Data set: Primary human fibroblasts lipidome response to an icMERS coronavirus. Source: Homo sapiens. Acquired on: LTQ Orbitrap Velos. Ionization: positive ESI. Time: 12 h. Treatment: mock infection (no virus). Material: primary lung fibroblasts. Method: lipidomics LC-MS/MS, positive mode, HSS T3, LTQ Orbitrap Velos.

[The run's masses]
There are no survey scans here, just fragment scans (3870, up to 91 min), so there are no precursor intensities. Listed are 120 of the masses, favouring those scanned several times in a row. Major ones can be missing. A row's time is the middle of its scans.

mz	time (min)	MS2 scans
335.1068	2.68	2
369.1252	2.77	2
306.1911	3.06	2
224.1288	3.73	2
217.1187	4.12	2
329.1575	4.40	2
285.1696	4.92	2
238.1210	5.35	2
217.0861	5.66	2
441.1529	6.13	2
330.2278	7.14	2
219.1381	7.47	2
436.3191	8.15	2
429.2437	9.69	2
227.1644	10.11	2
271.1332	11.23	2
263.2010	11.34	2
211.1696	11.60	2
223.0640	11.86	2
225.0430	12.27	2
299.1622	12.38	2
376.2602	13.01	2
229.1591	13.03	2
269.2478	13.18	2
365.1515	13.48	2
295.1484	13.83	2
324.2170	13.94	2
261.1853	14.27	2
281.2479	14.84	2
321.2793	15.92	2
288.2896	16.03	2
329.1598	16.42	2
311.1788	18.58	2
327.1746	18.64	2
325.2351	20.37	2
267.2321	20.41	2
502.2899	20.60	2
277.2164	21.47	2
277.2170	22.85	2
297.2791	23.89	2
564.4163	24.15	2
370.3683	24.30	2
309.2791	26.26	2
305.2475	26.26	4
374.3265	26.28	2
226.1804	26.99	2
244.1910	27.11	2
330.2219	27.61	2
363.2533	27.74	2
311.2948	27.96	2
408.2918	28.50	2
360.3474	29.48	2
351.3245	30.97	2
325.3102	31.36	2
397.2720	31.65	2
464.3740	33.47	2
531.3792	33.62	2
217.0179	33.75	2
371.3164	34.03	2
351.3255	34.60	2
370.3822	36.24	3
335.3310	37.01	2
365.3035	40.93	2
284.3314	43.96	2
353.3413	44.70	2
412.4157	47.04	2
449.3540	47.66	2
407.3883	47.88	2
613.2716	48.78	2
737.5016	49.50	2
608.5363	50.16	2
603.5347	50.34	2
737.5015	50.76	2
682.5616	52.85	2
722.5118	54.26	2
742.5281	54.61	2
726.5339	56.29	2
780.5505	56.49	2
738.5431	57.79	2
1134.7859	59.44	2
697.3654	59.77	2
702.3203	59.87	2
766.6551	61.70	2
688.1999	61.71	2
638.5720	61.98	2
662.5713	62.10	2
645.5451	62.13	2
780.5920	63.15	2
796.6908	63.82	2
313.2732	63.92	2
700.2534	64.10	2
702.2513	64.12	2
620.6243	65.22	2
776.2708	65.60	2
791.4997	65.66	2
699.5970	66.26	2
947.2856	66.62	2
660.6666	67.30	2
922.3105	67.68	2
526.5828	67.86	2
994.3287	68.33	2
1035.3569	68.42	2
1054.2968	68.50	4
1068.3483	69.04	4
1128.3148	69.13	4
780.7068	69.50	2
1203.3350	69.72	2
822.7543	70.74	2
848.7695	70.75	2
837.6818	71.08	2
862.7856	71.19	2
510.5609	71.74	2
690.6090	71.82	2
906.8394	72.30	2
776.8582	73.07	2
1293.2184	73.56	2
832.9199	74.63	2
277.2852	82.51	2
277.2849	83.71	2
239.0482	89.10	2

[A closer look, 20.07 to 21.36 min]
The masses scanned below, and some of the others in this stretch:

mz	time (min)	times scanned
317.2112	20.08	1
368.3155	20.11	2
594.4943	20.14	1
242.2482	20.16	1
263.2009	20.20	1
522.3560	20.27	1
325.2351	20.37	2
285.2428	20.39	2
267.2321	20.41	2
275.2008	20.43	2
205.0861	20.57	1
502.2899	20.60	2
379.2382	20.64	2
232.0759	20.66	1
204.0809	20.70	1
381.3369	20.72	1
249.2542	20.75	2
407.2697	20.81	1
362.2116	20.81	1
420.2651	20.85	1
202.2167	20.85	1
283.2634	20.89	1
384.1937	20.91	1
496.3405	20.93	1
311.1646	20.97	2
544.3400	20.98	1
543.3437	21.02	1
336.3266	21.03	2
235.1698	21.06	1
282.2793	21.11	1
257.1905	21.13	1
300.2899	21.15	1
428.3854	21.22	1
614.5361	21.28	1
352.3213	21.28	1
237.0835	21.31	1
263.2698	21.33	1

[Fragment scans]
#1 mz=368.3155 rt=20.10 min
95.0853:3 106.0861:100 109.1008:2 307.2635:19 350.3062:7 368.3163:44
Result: A weak lead: FA 18:2 amide of diethanolamine, C22H41NO3, [M+H]+.
Fragment ions:
368.3163 = C22H42NO3+ precursor
350.3062 = C22H40NO2+ loss of H2O
307.2635 = C20H35O2+ loss of C2H7NO
106.0861 = C4H12NO2+

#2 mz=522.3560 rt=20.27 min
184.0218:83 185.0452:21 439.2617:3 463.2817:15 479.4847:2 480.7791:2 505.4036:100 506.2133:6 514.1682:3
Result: The ion is C26H53NO7P+. This scan alone may not settle the call. Some main peaks are unassigned, so the spectrum may be mixed.

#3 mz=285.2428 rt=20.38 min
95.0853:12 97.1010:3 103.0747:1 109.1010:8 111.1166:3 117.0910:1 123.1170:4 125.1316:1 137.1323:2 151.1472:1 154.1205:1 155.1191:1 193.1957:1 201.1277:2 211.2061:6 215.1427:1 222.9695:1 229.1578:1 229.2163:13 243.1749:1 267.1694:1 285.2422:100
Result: A weak lead: MG 14:0, C17H34O4, [M+H-H2O]+.
Fragment ions:
285.2422 = C17H33O3+ precursor
229.2163 = C14H29O2+ loss of C3H4O
211.2061 = C14H27O+ loss of C3H6O2
193.1957 = C14H25+ loss of C3H8O3
151.1472 = C11H19+ loss of C6H14O3
137.1323 = C10H17+ loss of C7H16O3
125.1316 = C9H17+ loss of C8H16O3
123.1170 = C9H15+ loss of C8H18O3
117.0910 = C6H13O2+ loss of C11H20O
111.1166 = C8H15+ loss of C9H18O3
109.1010 = C8H13+ loss of C9H20O3
103.0747 = C5H11O2+ loss of C12H22O
97.1010 = C7H13+ loss of C10H20O3
95.0853 = C7H11+ loss of C10H22O3

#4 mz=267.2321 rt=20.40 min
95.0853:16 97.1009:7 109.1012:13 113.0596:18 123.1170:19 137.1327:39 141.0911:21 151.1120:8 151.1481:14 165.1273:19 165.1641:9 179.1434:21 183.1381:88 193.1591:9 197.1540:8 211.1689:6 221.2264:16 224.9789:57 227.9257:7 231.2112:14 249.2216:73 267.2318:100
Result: Ion C17H31O2+, likely [M+H]+ of C17H30O2; structure open.
Fragment ions:
267.2318 = C17H31O2+ precursor
249.2216 = C17H29O+ loss of H2O
231.2112 = C17H27+ loss of 2 H2O
221.2264 = C16H29+ loss of CH2O2
211.1689 = C13H23O2+ loss of C4H8
197.1540 = C12H21O2+ loss of C5H10
193.1591 = C13H21O+ loss of C4H10O
183.1381 = C11H19O2+ loss of C6H12
179.1434 = C12H19O+ loss of C5H12O
165.1641 = C12H21+ loss of C5H10O2
165.1273 = C11H17O+ loss of C6H14O
151.1481 = C11H19+ loss of C6H12O2
151.1120 = C10H15O+ loss of C7H16O
141.0911 = C8H13O2+ loss of C9H18
137.1327 = C10H17+ loss of C7H14O2
123.1170 = C9H15+ loss of C8H16O2
113.0596 = C6H9O2+ loss of C11H22
109.1012 = C8H13+ loss of C9H18O2
97.1009 = C7H13+ loss of C10H18O2
95.0853 = C7H11+ loss of C10H20O2
Candidates for C17H30O2 [M+H]+, with the chance of each:
22% 4-dodecyl-2-methyl-2H-furan-5-one, CCCCCCCCCCCCC1=CC(C)OC1=O
7% Capensifuranone, CCCC(C)CC(C)CC(C)C1OC(=O)C(C)=C1C
6% 2-heptyl-4-hexyl-2H-furan-5-one, CCCCCCCC1C=C(CCCCCC)C(=O)O1
65% none of these

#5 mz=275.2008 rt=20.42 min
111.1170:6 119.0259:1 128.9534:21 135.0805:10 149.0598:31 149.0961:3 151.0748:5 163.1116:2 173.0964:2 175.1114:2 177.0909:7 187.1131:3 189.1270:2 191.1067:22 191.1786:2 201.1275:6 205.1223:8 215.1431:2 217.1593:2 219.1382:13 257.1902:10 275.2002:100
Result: Ion C18H27O2+, likely [M+H]+ of C18H26O2; structure open.
Fragment ions:
275.2002 = C18H27O2+ precursor
257.1902 = C18H25O+ loss of H2O
219.1382 = C14H19O2+ loss of C4H8
217.1593 = C15H21O+ loss of C3H6O
215.1431 = C15H19O+ loss of C3H8O
205.1223 = C13H17O2+ loss of C5H10
201.1275 = C14H17O+ loss of C4H10O
191.1786 = C14H23+ loss of C4H4O2
191.1067 = C12H15O2+ loss of C6H12
189.1270 = C13H17O+ loss of C5H10O
177.0909 = C11H13O2+ loss of C7H14
175.1114 = C12H15O+ loss of C6H12O
173.0964 = C12H13O+ loss of C6H14O
163.1116 = C11H15O+ loss of C7H12O
151.0748 = C9H11O2+ loss of C9H16
149.0961 = C10H13O+ loss of C8H14O
149.0598 = C9H9O2+ loss of C9H18
135.0805 = C9H11O+ loss of C9H16O
111.1170 = C8H15+ loss of C10H12O2

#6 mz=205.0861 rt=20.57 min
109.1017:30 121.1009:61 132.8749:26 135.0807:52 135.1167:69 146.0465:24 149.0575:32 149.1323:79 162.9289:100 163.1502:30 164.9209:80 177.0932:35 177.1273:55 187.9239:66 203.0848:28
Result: Ion formula probably C12H13O3+. The call may need more than this one scan.

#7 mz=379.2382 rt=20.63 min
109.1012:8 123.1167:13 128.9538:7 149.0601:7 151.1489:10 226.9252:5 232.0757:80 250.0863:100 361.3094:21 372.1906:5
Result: Likely Octocrylene, CCCCC(CC)COC(=O)C(C#N)=C(c1ccccc1)c1ccccc1 (C24H27NO2, [M+NH4]+). Class: Benzene and substituted derivatives.
Fragment ions:
250.0863 = C16H12NO2+ loss of C8H19N
151.1489 = C11H19+
149.0601 = C9H9O2+
123.1167 = C9H15+
109.1012 = C8H13+
Candidates for C24H27NO2 [M+NH4]+, with the chance of each:
71% Octocrylene, CCCCC(CC)COC(=O)C(C#N)=C(c1ccccc1)c1ccccc1
14% octan-2-yl 2-cyano-3,3-diphenylprop-2-enoate, CCCCCCC(C)OC(=O)C(C#N)=C(c1ccccc1)c1ccccc1
3% octyl 2-cyano-3,3-diphenylprop-2-enoate, CCCCCCCCOC(=O)C(C#N)=C(c1ccccc1)c1ccccc1
12% none of these

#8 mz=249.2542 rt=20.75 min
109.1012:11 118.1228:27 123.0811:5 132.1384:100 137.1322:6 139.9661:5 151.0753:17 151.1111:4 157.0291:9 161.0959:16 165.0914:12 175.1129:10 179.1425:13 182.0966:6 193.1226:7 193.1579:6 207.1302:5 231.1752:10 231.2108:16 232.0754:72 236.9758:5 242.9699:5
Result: Low-mass fragments fit 132.1384 C7H18NO+, 118.1228 C6H16NO+.

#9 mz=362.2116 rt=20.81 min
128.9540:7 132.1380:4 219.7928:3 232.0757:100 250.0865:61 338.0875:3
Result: [M+H]+ of C24H27NO2: Octocrylene, CCCCC(CC)COC(=O)C(C#N)=C(c1ccccc1)c1ccccc1, or an isomer much like it. Class: Benzene and substituted derivatives.
Fragment ions:
250.0865 = C16H12NO2+ loss of C8H16
232.0757 = C16H10NO+ loss of C8H18O
Candidates for C24H27NO2 [M+H]+, with the chance of each:
40% Octocrylene, CCCCC(CC)COC(=O)C(C#N)=C(c1ccccc1)c1ccccc1
6% octyl 2-cyano-3,3-diphenylprop-2-enoate, CCCCCCCCOC(=O)C(C#N)=C(c1ccccc1)c1ccccc1
3% octan-2-yl 2-cyano-3,3-diphenylprop-2-enoate, CCCCCCC(C)OC(=O)C(C#N)=C(c1ccccc1)c1ccccc1
51% none of these

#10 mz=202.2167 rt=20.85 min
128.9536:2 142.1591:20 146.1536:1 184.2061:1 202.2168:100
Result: Ion C12H28NO+, likely [M+H]+ of C12H27NO; structure open.
Fragment ions:
202.2168 = C12H28NO+ precursor
184.2061 = C12H26N+ loss of H2O
146.1536 = C8H20NO+ loss of C4H8
142.1591 = C9H20N+ loss of C3H8O

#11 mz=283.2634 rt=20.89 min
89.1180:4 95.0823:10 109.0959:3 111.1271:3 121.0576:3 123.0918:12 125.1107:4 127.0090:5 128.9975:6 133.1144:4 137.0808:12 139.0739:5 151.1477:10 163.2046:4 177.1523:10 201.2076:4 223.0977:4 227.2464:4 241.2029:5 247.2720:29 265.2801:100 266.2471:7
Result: Ion formula probably C18H35O2+. Some main peaks are unassigned, so the spectrum may be mixed.

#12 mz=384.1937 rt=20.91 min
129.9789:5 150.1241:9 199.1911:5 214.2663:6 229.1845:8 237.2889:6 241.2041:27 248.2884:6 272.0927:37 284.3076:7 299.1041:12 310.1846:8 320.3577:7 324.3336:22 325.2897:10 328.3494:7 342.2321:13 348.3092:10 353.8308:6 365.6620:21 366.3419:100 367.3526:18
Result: Ion formula probably C24H27NNaO2+. Another ion of the same compound would help confirm this. Some main peaks are unassigned, so the spectrum may be mixed.

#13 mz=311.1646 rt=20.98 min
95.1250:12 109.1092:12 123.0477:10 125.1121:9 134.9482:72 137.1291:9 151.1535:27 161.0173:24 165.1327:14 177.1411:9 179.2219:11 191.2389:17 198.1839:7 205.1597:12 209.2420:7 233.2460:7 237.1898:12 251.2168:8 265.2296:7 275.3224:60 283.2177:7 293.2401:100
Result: The ion is C20H23O3+. This scan alone may not settle the call. Some main peaks are unassigned, so the spectrum may be mixed.

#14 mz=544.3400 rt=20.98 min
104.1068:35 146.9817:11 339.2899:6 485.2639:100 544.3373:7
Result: Likely the lipid LPC 20:4 (C28H50NO7P, [M+H]+).
Fragment ions:
544.3373 = C28H51NO7P+ precursor
485.2639 = C25H42O7P+ loss of C3H9N
339.2899 = C21H39O3+
104.1068 = C5H14NO+

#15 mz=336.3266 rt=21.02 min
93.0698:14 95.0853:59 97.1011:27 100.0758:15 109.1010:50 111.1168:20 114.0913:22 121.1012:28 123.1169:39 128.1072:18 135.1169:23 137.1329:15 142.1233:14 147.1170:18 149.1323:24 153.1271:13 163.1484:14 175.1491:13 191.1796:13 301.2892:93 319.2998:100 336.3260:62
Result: A weak lead: FA 22:2 amide, C22H41NO, [M+H]+.
Fragment ions:
336.3260 = C22H42NO+ precursor
319.2998 = C22H39O+ loss of NH3
301.2892 = C22H37+ loss of H2O + NH3
191.1796 = C14H23+ loss of C8H19NO
175.1491 = C13H19+
163.1484 = C12H19+ loss of C10H23NO
153.1271 = C10H17O+ loss of C12H25N
149.1323 = C11H17+ loss of C11H25NO
147.1170 = C11H15+
142.1233 = C8H16NO+ loss of C14H26
137.1329 = C10H17+ loss of C12H25NO
135.1169 = C10H15+
128.1072 = C7H14NO+
123.1169 = C9H15+
121.1012 = C9H13+
114.0913 = C6H12NO+
111.1168 = C8H15+
109.1010 = C8H13+
100.0758 = C5H10NO+
97.1011 = C7H13+
95.0853 = C7H11+
93.0698 = C7H9+

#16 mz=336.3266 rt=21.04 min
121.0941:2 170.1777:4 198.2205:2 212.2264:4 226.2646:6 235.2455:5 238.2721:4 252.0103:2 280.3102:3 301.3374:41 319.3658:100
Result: The ion is C22H42NO+. This scan alone may not settle the call. Some main peaks are unassigned, so the spectrum may be mixed.

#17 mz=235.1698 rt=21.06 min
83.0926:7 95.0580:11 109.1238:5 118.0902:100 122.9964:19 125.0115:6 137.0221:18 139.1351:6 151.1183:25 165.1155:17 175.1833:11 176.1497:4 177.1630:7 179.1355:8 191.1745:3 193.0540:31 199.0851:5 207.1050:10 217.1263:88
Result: Ion formula probably C15H23O2+. This scan alone may not settle the call. Some main peaks are unassigned, so the spectrum may be mixed.

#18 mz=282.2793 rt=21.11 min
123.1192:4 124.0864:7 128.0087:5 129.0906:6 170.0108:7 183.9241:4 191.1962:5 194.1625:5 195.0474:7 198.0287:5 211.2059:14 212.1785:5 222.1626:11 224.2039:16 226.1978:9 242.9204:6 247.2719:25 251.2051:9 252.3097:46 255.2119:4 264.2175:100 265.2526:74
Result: Ion formula probably C18H36NO+. Some main peaks are unassigned, so the spectrum may be mixed.

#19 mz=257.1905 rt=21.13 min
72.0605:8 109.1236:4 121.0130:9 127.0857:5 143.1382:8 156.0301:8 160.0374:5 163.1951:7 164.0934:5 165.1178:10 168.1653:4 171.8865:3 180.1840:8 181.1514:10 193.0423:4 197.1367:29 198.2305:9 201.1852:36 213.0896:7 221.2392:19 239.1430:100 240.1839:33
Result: Ion formula probably C18H25O+. This scan alone may not settle the call. Some main peaks are unassigned, so the spectrum may be mixed.

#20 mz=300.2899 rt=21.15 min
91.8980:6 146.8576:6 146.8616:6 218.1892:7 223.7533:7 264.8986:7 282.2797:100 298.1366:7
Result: A weak lead: SPB 18:1;O2, C18H37NO2, [M+H]+.
Fragment ions:
282.2797 = C18H36NO+ loss of H2O

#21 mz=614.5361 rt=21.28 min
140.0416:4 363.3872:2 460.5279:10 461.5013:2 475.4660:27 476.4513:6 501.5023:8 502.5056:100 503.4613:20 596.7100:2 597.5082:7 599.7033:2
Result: Ion formula probably C36H72NO6+. This scan alone may not settle the call.

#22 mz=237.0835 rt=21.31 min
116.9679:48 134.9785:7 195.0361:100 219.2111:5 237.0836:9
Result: Reads as inorganic or metal-containing ion.

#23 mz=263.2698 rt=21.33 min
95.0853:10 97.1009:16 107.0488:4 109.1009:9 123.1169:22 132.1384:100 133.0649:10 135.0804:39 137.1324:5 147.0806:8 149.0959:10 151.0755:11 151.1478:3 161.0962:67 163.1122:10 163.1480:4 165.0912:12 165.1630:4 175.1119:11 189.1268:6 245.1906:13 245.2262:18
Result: Ion formula probably C14H35N2O2+. This scan alone may not settle the call.

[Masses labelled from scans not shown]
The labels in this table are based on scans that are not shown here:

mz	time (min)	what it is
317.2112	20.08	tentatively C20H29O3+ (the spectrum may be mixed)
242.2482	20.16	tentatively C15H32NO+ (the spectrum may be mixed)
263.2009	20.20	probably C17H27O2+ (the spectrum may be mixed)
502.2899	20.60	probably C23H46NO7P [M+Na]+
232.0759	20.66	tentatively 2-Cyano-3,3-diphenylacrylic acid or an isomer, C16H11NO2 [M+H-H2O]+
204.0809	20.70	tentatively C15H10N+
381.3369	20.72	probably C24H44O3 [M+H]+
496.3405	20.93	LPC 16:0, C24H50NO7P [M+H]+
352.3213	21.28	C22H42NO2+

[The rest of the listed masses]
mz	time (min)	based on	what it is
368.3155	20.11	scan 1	tentatively FA 18:2 amide of diethanolamine, C22H41NO3 [M+H]+, usually a lab contaminant
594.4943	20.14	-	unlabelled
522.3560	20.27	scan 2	probably C26H53NO7P+ (the spectrum may be mixed)
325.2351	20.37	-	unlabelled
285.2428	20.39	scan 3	tentatively MG 14:0, C17H34O4 [M+H-H2O]+
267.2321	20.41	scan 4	probably C17H30O2 [M+H]+
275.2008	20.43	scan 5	probably C18H26O2 [M+H]+
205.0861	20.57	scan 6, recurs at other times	tentatively C12H13O3+ (perhaps background, or a peak's tail)
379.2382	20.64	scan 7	likely Octocrylene, C24H27NO2 [M+NH4]+, usually a lab contaminant
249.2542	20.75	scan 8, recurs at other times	unlabelled (perhaps background, or a peak's tail)
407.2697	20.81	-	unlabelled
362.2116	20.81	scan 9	Octocrylene or an isomer, C24H27NO2 [M+H]+, usually a lab contaminant
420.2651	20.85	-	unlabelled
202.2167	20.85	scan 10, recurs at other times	probably C12H27NO [M+H]+ (perhaps background, or a peak's tail)
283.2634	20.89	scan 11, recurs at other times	tentatively C18H35O2+ (the spectrum may be mixed) (perhaps background, or a peak's tail)
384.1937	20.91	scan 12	tentatively C24H27NNaO2+ (the spectrum may be mixed)
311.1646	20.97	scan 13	probably C20H23O3+ (the spectrum may be mixed)
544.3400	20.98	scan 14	likely LPC 20:4, C28H50NO7P [M+H]+
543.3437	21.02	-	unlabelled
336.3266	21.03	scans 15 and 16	tentatively FA 22:2 amide, C22H41NO [M+H]+, usually a lab contaminant
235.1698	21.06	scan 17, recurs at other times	tentatively C15H23O2+ (the spectrum may be mixed) (perhaps background, or a peak's tail)
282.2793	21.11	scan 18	tentatively C18H36NO+ (the spectrum may be mixed)
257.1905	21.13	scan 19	tentatively C18H25O+ (the spectrum may be mixed)
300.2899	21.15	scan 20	tentatively SPB 18:1;O2, C18H37NO2 [M+H]+
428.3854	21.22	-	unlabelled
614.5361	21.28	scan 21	tentatively C36H72NO6+
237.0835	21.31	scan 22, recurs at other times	probably an inorganic or metal-containing ion (perhaps background, or a peak's tail)
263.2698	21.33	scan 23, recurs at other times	tentatively C14H35N2O2+ (perhaps background, or a peak's tail)